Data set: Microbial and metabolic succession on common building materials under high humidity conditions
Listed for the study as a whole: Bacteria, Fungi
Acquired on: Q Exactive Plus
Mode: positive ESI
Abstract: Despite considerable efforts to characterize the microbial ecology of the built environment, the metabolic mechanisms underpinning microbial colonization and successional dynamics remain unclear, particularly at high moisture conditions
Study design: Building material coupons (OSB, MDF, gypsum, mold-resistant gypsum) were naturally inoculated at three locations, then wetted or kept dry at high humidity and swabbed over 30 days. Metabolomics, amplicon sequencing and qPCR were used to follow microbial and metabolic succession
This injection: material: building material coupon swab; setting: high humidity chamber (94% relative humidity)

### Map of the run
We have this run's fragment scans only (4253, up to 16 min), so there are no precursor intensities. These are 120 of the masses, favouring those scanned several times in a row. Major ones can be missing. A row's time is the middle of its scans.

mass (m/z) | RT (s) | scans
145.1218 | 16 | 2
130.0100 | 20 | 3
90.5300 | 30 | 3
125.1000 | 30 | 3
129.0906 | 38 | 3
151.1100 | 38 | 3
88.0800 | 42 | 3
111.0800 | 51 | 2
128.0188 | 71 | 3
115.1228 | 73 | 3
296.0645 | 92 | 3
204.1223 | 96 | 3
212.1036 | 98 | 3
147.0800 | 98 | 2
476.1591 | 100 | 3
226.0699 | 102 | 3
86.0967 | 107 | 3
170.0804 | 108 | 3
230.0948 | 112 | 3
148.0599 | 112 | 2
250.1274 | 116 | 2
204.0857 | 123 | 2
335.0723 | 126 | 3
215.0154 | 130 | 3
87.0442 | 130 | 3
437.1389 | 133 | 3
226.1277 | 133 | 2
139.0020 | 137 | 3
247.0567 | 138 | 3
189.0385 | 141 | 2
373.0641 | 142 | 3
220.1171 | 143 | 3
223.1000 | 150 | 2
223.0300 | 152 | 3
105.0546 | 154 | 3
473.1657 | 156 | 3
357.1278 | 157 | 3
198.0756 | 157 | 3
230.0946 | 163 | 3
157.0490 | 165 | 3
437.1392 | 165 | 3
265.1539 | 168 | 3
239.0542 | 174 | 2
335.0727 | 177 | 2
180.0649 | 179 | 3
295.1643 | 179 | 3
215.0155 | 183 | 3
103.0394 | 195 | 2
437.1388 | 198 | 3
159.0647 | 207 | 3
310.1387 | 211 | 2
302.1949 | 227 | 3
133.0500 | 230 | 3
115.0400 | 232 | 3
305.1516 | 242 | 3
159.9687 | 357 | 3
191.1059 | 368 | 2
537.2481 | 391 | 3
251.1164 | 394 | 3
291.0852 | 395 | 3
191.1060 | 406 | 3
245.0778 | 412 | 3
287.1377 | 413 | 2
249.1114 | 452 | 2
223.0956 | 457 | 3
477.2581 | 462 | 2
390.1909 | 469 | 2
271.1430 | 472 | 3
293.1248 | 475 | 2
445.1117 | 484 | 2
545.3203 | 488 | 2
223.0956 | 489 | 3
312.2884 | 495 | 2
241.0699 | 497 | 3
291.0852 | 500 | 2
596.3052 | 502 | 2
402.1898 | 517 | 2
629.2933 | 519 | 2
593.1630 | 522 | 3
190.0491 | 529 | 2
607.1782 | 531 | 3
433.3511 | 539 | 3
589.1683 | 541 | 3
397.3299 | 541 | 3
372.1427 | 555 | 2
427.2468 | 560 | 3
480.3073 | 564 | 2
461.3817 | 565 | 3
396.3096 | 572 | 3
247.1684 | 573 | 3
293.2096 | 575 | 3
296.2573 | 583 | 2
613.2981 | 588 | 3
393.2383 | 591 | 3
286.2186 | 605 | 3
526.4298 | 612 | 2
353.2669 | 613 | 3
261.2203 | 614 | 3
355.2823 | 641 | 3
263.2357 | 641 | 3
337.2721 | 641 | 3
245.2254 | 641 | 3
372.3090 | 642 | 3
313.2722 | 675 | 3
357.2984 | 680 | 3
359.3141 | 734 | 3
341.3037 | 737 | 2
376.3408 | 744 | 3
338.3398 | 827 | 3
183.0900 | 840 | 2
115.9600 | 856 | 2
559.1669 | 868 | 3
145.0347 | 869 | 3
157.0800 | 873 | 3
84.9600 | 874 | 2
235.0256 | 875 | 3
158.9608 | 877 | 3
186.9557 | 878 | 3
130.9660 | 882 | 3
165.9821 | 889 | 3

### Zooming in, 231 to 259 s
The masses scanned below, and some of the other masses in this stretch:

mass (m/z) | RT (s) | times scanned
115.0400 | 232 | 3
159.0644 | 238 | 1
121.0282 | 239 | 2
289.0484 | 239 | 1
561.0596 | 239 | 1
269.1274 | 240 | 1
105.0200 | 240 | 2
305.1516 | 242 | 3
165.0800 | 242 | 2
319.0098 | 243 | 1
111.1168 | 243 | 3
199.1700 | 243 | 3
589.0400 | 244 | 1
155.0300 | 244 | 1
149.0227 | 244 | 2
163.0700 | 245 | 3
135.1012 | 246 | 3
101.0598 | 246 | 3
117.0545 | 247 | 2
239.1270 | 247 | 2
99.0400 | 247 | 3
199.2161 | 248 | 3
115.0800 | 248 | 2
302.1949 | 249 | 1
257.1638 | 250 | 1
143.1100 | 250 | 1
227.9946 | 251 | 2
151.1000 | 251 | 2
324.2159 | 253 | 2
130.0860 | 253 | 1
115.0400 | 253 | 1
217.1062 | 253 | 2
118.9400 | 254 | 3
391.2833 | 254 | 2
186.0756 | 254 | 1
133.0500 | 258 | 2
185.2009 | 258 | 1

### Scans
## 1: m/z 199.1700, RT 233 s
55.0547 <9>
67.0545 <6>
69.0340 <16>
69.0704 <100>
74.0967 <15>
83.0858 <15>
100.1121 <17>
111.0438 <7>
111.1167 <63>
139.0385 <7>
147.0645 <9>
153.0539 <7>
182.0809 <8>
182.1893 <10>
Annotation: The ion is C12H23O2+. Confidence 0.91.
Fragment ions: 111.1167 C8H15+ (C4H8O2 lost); 83.0858 C6H11+ (C6H12O2 lost); 69.0704 C5H9+ (C7H14O2 lost); 69.0340 C4H5O+ (C8H18O lost); 67.0545 C5H7+ (C7H16O2 lost); 55.0547 C4H7+ (C8H16O2 lost)

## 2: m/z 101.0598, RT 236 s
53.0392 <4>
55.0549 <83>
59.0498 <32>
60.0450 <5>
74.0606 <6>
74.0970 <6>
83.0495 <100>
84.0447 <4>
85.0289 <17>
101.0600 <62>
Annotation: The ion is C5H9O2+. Possibly formed in the source. Confidence 1.00.
Fragment ions: 101.0600 C5H9O2+ precursor; 85.0289 C4H5O2+ (CH4 lost); 83.0495 C5H7O+ (H2O lost); 59.0498 C3H7O+ (C2H2O lost); 55.0549 C4H7+ (CH2O2 lost); 53.0392 C4H5+ (CH4O2 lost)

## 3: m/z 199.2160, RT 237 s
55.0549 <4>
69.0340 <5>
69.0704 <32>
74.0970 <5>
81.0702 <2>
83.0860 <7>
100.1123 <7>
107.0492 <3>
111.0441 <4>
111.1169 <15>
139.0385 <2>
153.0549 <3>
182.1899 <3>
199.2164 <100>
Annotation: C12H27N2+; most likely C12H26N2 as [M+H]+. No structure assigned. Confidence 0.81.
Fragment ions: 199.2164 C12H27N2+ precursor; 182.1899 C12H24N+ (NH3 lost); 111.1169 C8H15+ (C4H12N2 lost); 100.1123 C6H14N+ (C6H13N lost); 83.0860 C6H11+ (C6H16N2 lost); 81.0702 C6H9+; 74.0970 C4H12N+ (C8H15N lost); 69.0704 C5H9+ (C7H18N2 lost); 55.0549 C4H7+ (C8H20N2 lost)

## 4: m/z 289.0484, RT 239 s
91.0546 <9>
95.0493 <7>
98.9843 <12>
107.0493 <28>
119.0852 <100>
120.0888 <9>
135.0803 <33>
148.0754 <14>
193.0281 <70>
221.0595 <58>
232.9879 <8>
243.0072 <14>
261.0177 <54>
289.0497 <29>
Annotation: Precursor loses C2H4 to 261.0177, C2H6O to 243.0072. Small ions: 135.0803 C9H11O+, 119.0852 C9H11+, 107.0493 C7H7O+, 95.0493 C6H7O+, 91.0546 C7H7+. Tentative formulas, best first: C10H13N2O6S+ 0.16.

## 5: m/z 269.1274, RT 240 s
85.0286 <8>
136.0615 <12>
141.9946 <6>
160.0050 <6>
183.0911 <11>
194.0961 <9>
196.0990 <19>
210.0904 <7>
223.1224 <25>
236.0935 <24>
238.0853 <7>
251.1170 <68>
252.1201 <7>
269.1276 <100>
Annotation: C16H17N2O2+; most likely C16H16N2O2 as [M+H]+. No structure assigned. Confidence 0.83.
Structure candidates for C16H16N2O2 [M+H]+, most likely first: 0.14 Rugulovasine B, CNC1Cc2c[nH]c3cccc(c23)C12C=C(C)C(=O)O2; 0.14 CC1=CC2(O)c3cccc4[nH]cc(c34)CC2N(C)C1=O; 0.03 CN1CC(C(=O)O)=CC2c3cccc4[nH]cc(c34)CC21; 0.69 other
Fragment ions: 269.1276 C16H17N2O2+ precursor; 251.1170 C16H15N2O+ (H2O lost); 238.0853 C15H12NO2+ (CH5N lost); 236.0935 C15H12N2O+•; 223.1224 C15H15N2+ (CH2O2 lost); 210.0904 C14H12NO+ (C2H5NO lost); 196.0990 C13H12N2+•; 194.0961 C14H12N+ (C2H5NO2 lost); 183.0911 C12H11N2+ (C4H6O2 lost); 85.0286 C4H5O2+ (C12H12N2 lost)

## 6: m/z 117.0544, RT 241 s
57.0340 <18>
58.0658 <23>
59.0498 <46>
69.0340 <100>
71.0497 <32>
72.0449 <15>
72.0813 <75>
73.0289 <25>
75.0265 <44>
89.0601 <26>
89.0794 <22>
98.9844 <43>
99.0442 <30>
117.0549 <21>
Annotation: C5H9O3+; most likely C5H8O3 as [M+H]+. No structure assigned. Confidence 0.79.
Fragment ions: 117.0549 C5H9O3+ precursor; 99.0442 C5H7O2+ (H2O lost); 89.0601 C4H9O2+ (CO lost); 73.0289 C3H5O2+ (C2H4O lost); 71.0497 C4H7O+ (CH2O2 lost); 69.0340 C4H5O+ (CH4O2 lost); 59.0498 C3H7O+ (C2H2O2 lost); 57.0340 C3H5O+ (C2H4O2 lost)

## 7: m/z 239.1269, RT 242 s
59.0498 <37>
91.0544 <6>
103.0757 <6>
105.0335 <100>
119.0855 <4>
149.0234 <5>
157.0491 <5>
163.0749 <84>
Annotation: C13H19O4+; most likely C13H18O4 as [M+H]+. No structure assigned. Confidence 0.99.
Structure candidates for C13H18O4 [M+H]+, most likely first: 0.14 2-[2-(2-methoxyethoxy)ethoxy]-1-phenylethanone, COCCOCCOCC(=O)c1ccccc1; 0.09 1-(2-hydroxypropoxy)propan-2-yl benzoate, CC(O)COCC(C)OC(=O)c1ccccc1; 0.77 other
Fragment ions: 163.0749 C10H11O2+ (C3H8O2 lost); 157.0491 C7H9O4+ (C6H10 lost); 119.0855 C9H11+ (C4H8O4 lost); 105.0335 C7H5O+ (C6H14O3 lost); 103.0757 C5H11O2+ (C8H8O2 lost); 91.0544 C7H7+ (C6H12O4 lost); 59.0498 C3H7O+ (C10H12O3 lost)

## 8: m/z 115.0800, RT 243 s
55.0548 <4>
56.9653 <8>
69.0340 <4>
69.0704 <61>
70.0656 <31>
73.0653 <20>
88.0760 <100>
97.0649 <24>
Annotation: Not annotated.

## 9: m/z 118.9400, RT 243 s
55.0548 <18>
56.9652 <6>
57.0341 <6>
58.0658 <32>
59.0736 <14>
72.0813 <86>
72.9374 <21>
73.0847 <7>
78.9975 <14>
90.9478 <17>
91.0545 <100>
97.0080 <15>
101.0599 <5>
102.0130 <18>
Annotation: No annotation.

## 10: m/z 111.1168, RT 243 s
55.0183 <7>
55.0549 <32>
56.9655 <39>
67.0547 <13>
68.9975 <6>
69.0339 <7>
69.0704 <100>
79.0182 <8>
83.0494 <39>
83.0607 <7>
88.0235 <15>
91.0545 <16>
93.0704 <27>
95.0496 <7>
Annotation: Tentative composition C8H15+. Confidence 0.82.
Fragment ions: 69.0704 C5H9+ (C3H6 lost); 67.0547 C5H7+ (C3H8 lost); 55.0549 C4H7+ (C4H8 lost)

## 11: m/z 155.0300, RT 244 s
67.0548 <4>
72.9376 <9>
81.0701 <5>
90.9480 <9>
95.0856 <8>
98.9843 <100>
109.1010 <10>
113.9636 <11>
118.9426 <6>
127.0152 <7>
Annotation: Unknown.

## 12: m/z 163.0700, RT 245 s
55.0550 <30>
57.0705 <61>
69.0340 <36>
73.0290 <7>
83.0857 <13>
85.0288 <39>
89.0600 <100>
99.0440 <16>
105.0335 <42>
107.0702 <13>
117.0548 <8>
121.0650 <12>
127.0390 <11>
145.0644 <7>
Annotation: Small ions: 117.0548 C5H9O3+, 107.0702 C4H11O3+, 89.0600 C4H9O2+, 85.0288 C4H5O2+, 73.0290 C3H5O2+.

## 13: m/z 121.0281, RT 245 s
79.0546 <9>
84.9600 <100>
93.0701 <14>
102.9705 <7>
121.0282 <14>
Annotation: Tentative composition C7H5O2+. This scan alone may not settle the call. Some main peaks are unassigned, so the spectrum may be mixed.

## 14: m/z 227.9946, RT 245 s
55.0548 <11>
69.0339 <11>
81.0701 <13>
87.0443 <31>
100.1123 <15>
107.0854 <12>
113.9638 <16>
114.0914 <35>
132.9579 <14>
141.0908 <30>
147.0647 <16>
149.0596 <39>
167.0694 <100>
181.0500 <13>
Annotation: Small ions: 69.0339 C4H5O+.

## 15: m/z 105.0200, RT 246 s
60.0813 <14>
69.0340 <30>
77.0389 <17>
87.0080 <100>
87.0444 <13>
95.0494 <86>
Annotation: Small ions: 87.0080 C3H3O3+.

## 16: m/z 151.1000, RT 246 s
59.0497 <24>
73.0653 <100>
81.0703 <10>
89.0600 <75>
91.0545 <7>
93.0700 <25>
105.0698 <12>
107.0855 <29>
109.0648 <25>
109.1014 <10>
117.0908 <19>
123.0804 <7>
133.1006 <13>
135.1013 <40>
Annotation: Small ions: 123.0804 C8H11O+, 109.1014 C8H13+, 109.0648 C7H9O+, 107.0855 C8H11+, 105.0698 C8H9+, 93.0700 C7H9+, 91.0545 C7H7+, 81.0703 C6H9+.

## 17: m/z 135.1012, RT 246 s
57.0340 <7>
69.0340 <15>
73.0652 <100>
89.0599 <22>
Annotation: The ion is C6H15O3+. Confidence 1.00. Likely class: Organooxygen compounds.
Fragment ions: 89.0599 C4H9O2+ (C2H6O lost); 73.0652 C4H9O+ (C2H6O2 lost); 69.0340 C4H5O+; 57.0340 C3H5O+

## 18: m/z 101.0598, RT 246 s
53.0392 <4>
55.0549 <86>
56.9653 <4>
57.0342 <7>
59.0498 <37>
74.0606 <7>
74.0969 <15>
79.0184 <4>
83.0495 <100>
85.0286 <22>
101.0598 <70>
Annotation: C5H9O2+; most likely C5H8O2 as [M+H]+. No structure assigned. Confidence 0.99.
Structure candidates for C5H8O2 [M+H]+, most likely first: 0.19 Acetylacetone, CC(=O)CC(C)=O; 0.10 4-Oxopentanal, CC(=O)CCC=O; 0.09 Glutaraldehyde, O=CCCCC=O; 0.62 other
Fragment ions: 101.0598 C5H9O2+ precursor; 85.0286 C4H5O2+ (CH4 lost); 83.0495 C5H7O+ (H2O lost); 59.0498 C3H7O+ (C2H2O lost); 57.0342 C3H5O+ (C2H4O lost); 55.0549 C4H7+ (CH2O2 lost); 53.0392 C4H5+ (CH4O2 lost)

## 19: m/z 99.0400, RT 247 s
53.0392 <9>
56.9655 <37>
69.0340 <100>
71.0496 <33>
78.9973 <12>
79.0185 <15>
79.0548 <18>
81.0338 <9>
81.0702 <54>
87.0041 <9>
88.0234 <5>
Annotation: No annotation.

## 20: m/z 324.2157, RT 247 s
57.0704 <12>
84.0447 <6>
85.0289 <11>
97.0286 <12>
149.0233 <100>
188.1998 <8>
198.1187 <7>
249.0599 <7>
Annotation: C18H30NO4+; most likely C18H26O4 as [M+NH4]+. No structure assigned. Confidence 0.92.
Fragment ions: 149.0233 C8H5O3+; 97.0286 C5H5O2+; 85.0289 C4H5O2+; 57.0704 C4H9+

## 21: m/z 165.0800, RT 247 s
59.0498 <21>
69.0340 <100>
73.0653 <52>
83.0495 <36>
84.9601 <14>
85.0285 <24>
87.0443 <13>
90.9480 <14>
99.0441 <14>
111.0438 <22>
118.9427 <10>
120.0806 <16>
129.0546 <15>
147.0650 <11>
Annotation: Small ions: 120.0806 C8H10N+, 111.0438 C6H7O2+, 99.0441 C5H7O2+, 73.0653 C4H9O+.

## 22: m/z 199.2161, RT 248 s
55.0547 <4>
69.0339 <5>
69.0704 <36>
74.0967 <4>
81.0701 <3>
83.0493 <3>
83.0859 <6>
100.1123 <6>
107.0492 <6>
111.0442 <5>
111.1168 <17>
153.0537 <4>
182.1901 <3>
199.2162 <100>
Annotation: C12H27N2+; most likely C12H26N2 as [M+H]+. No structure assigned. Confidence 0.80.
Fragment ions: 199.2162 C12H27N2+ precursor; 182.1901 C12H24N+ (NH3 lost); 111.1168 C8H15+ (C4H12N2 lost); 100.1123 C6H14N+ (C6H13N lost); 83.0859 C6H11+ (C6H16N2 lost); 81.0701 C6H9+; 74.0967 C4H12N+ (C8H15N lost); 69.0704 C5H9+ (C7H18N2 lost); 55.0547 C4H7+ (C8H20N2 lost)

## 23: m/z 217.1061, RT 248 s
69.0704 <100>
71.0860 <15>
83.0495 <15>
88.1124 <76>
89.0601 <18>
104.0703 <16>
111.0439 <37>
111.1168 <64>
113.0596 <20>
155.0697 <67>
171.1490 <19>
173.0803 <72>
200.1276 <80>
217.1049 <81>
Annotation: Small ions: 113.0596 C6H9O2+, 111.1168 C8H15+, 111.0439 C6H7O2+, 89.0601 C4H9O2+, 83.0495 C5H7O+, 71.0860 C5H11+, 69.0704 C5H9+.

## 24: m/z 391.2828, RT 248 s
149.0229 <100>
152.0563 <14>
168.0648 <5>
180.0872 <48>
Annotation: Tentatively Dioctyl Phthalate, CCCCCCCCOC(=O)c1ccccc1C(=O)OCCCCCCCC or a related isomer (C24H38O4, [M+H]+). Confidence 0.56. Likely class: Benzene and substituted derivatives.
Structure candidates for C24H38O4 [M+H]+, most likely first: 0.06 Dioctyl Phthalate, CCCCCCCCOC(=O)c1ccccc1C(=O)OCCCCCCCC; 0.05 Diisooctyl phthalate, CC(C)CCCCCOC(=O)c1ccccc1C(=O)OCCCCCC(C)C; 0.05 Di-n-2-propylpentylphthalate, CCCC(CCC)COC(=O)c1ccccc1C(=O)OCC(CCC)CCC; 0.84 other
Fragment ions: 149.0229 C8H5O3+

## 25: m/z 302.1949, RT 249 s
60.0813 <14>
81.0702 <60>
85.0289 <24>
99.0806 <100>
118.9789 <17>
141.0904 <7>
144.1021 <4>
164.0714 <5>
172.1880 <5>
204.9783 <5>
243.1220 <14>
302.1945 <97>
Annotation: C15H28NO5+; most likely C15H27NO5 as [M+H]+. No structure assigned. Confidence 0.72.
Fragment ions: 302.1945 C15H28NO5+ precursor; 243.1220 C12H19O5+ (C3H9N lost); 164.0714 C9H10NO2+; 144.1021 C7H14NO2+ (C8H14O3 lost); 141.0904 C8H13O2+ (C7H15NO3 lost); 99.0806 C6H11O+; 85.0289 C4H5O2+; 81.0702 C6H9+; 60.0813 C3H10N+

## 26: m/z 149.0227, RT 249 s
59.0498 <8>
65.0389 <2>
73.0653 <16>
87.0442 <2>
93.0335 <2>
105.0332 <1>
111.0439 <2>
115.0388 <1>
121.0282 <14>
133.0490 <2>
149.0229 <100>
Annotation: The ion is C8H5O3+.

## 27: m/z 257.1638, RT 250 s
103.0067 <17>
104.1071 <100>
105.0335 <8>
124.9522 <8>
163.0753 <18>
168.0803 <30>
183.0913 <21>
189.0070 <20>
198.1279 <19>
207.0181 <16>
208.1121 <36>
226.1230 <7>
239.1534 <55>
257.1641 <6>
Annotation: C16H21N2O+; most likely C16H20N2O as [M+H]+. No structure assigned. Confidence 0.92. Likely class: Ergoline and derivatives.
Structure candidates for C16H20N2O [M+H]+, most likely first: 0.21 Chanoclavine-I, CNC1Cc2c[nH]c3cccc(c23)C1C=C(C)CO; 0.15 Fumigaclavine B, CC1CN(C)C2Cc3c[nH]c4cccc(c34)C2C1O; 0.11 Paliclavine, C=C(C)C(O)C1c2cccc3[nH]cc(c23)CC1NC; 0.04 CC(C=O)=CCC12CCN(C)C1Nc1ccccc12; 0.49 other
Fragment ions: 257.1641 C16H21N2O+ precursor; 239.1534 C16H19N2+ (H2O lost); 226.1230 C15H16NO+ (CH5N lost); 208.1121 C15H14N+; 198.1279 C14H16N+ (C2H5NO lost); 183.0913 C12H11N2+ (C4H10O lost); 168.0803 C12H10N+ (C4H11NO lost); 105.0335 C7H5O+ (C9H16N2 lost); 104.1071 C5H14NO+ (C11H7N lost)

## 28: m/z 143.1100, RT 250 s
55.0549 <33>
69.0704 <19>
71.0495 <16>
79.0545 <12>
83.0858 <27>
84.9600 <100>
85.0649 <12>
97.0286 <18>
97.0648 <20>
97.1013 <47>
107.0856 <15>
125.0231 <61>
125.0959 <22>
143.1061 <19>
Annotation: Unassigned.

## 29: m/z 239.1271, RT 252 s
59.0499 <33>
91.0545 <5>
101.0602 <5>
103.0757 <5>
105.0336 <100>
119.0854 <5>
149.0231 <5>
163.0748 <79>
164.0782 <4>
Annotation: C13H19O4+; most likely C13H18O4 as [M+H]+. No structure assigned. Confidence 0.99.
Structure candidates for C13H18O4 [M+H]+, most likely first: 0.14 2-[2-(2-methoxyethoxy)ethoxy]-1-phenylethanone, COCCOCCOCC(=O)c1ccccc1; 0.09 1-(2-hydroxypropoxy)propan-2-yl benzoate, CC(O)COCC(C)OC(=O)c1ccccc1; 0.77 other
Fragment ions: 163.0748 C10H11O2+ (C3H8O2 lost); 119.0854 C9H11+ (C4H8O4 lost); 105.0336 C7H5O+ (C6H14O3 lost); 103.0757 C5H11O2+ (C8H8O2 lost); 101.0602 C5H9O2+ (C8H10O2 lost); 91.0545 C7H7+ (C6H12O4 lost); 59.0499 C3H7O+ (C10H12O3 lost)

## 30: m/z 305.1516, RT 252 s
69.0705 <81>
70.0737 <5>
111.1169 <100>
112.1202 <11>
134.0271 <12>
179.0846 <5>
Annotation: Tentative formulas, best first: C13H25N2O4S+ 0.73; C21H21O2+ 0.27. The first would be C13H24N2O4S as [M+H]+. If C13H25N2O4S+: peaks explained: 179.0846 C6H15N2O2S+, 134.0271 C4H8NO2S+, 111.1169 C8H15+, 69.0705 C5H9+.

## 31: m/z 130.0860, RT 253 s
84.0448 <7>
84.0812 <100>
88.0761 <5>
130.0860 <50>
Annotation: C6H12NO2+; most likely C6H11NO2 as [M+H]+. No structure assigned. Confidence 0.94.
Fragment ions: 130.0860 C6H12NO2+ precursor; 88.0761 C4H10NO+ (C2H2O lost); 84.0812 C5H10N+ (CH2O2 lost); 84.0448 C4H6NO+ (C2H6O lost)

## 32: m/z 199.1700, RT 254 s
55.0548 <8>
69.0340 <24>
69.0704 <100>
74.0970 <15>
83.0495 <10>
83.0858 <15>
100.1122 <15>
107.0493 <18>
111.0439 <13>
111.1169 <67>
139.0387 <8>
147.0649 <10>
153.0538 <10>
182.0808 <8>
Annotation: The ion is C12H23O2+. Confidence 0.91.
Fragment ions: 111.1169 C8H15+ (C4H8O2 lost); 83.0858 C6H11+ (C6H12O2 lost); 83.0495 C5H7O+ (C7H16O lost); 69.0704 C5H9+ (C7H14O2 lost); 69.0340 C4H5O+ (C8H18O lost); 55.0548 C4H7+ (C8H16O2 lost)

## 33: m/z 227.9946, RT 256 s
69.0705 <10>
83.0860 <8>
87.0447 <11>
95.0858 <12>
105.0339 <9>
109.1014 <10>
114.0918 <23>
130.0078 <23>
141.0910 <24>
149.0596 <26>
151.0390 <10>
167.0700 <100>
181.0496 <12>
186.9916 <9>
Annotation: No annotation.

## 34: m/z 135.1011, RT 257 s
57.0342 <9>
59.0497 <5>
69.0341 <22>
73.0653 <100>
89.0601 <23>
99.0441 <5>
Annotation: The ion is C6H15O3+. Confidence 1.00. Likely class: Organooxygen compounds.
Fragment ions: 89.0601 C4H9O2+ (C2H6O lost); 73.0653 C4H9O+ (C2H6O2 lost); 69.0341 C4H5O+; 59.0497 C3H7O+ (C3H8O2 lost); 57.0342 C3H5O+

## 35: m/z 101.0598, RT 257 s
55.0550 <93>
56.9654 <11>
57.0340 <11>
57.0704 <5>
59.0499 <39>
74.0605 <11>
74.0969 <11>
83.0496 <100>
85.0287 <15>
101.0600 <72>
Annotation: C5H9O2+; most likely C5H8O2 as [M+H]+. No structure assigned. Confidence 0.99.
Structure candidates for C5H8O2 [M+H]+, most likely first: 0.35 Acetylacetone, CC(=O)CC(C)=O; 0.10 4-Oxopentanal, CC(=O)CCC=O; 0.09 Glutaraldehyde, O=CCCCC=O; 0.46 other
Fragment ions: 101.0600 C5H9O2+ precursor; 85.0287 C4H5O2+ (CH4 lost); 83.0496 C5H7O+ (H2O lost); 59.0499 C3H7O+ (C2H2O lost); 57.0704 C4H9+ (CO2 lost); 57.0340 C3H5O+ (C2H4O lost); 55.0550 C4H7+ (CH2O2 lost)

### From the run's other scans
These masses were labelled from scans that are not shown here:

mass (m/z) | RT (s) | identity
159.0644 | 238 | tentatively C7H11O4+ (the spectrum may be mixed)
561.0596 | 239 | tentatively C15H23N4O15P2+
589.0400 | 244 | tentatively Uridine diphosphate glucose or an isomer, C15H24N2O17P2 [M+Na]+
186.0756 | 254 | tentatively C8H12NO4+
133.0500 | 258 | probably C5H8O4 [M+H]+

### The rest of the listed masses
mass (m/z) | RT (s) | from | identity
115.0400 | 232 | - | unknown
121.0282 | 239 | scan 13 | tentatively C7H5O2+ (the spectrum may be mixed)
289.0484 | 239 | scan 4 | unknown
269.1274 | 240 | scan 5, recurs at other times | probably C16H16N2O2 [M+H]+ (perhaps background, or a peak's tail)
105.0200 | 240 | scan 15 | unknown
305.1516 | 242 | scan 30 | unknown
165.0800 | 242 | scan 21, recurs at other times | unknown (perhaps background, or a peak's tail)
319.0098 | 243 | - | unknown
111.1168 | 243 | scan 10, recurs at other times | tentatively C8H15+ (perhaps background, or a peak's tail)
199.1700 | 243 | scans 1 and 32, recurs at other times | C12H23O2+ (perhaps background, or a peak's tail)
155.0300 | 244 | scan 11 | unknown
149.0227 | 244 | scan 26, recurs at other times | probably C8H5O3+ (perhaps background, or a peak's tail)
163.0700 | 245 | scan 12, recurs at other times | unknown (perhaps background, or a peak's tail)
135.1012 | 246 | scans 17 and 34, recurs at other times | C6H15O3+ (perhaps background, or a peak's tail)
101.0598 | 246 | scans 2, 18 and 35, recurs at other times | probably C5H8O2 [M+H]+ (perhaps background, or a peak's tail)
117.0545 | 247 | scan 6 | probably C5H8O3 [M+H]+
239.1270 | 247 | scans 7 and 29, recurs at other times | probably C13H18O4 [M+H]+ (perhaps background, or a peak's tail)
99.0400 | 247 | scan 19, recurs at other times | unknown (perhaps background, or a peak's tail)
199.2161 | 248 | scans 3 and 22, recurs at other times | probably C12H26N2 [M+H]+ (perhaps background, or a peak's tail)
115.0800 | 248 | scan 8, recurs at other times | unknown (perhaps background, or a peak's tail)
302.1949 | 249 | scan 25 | probably C15H27NO5 [M+H]+
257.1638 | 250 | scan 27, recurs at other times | probably C16H20N2O [M+H]+ (perhaps background, or a peak's tail)
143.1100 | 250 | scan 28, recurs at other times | unknown (perhaps background, or a peak's tail)
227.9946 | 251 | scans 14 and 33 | unknown
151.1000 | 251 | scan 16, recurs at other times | unknown (perhaps background, or a peak's tail)
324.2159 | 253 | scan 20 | probably C18H26O4 [M+NH4]+
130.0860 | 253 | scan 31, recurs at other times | probably C6H11NO2 [M+H]+ (perhaps background, or a peak's tail)
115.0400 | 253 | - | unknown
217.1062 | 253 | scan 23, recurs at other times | unknown (perhaps background, or a peak's tail)
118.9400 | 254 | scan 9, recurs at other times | unknown (perhaps background, or a peak's tail)
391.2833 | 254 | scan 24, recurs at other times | tentatively Dioctyl Phthalate or an isomer, C24H38O4 [M+H]+, usually a lab contaminant (perhaps background, or a peak's tail)
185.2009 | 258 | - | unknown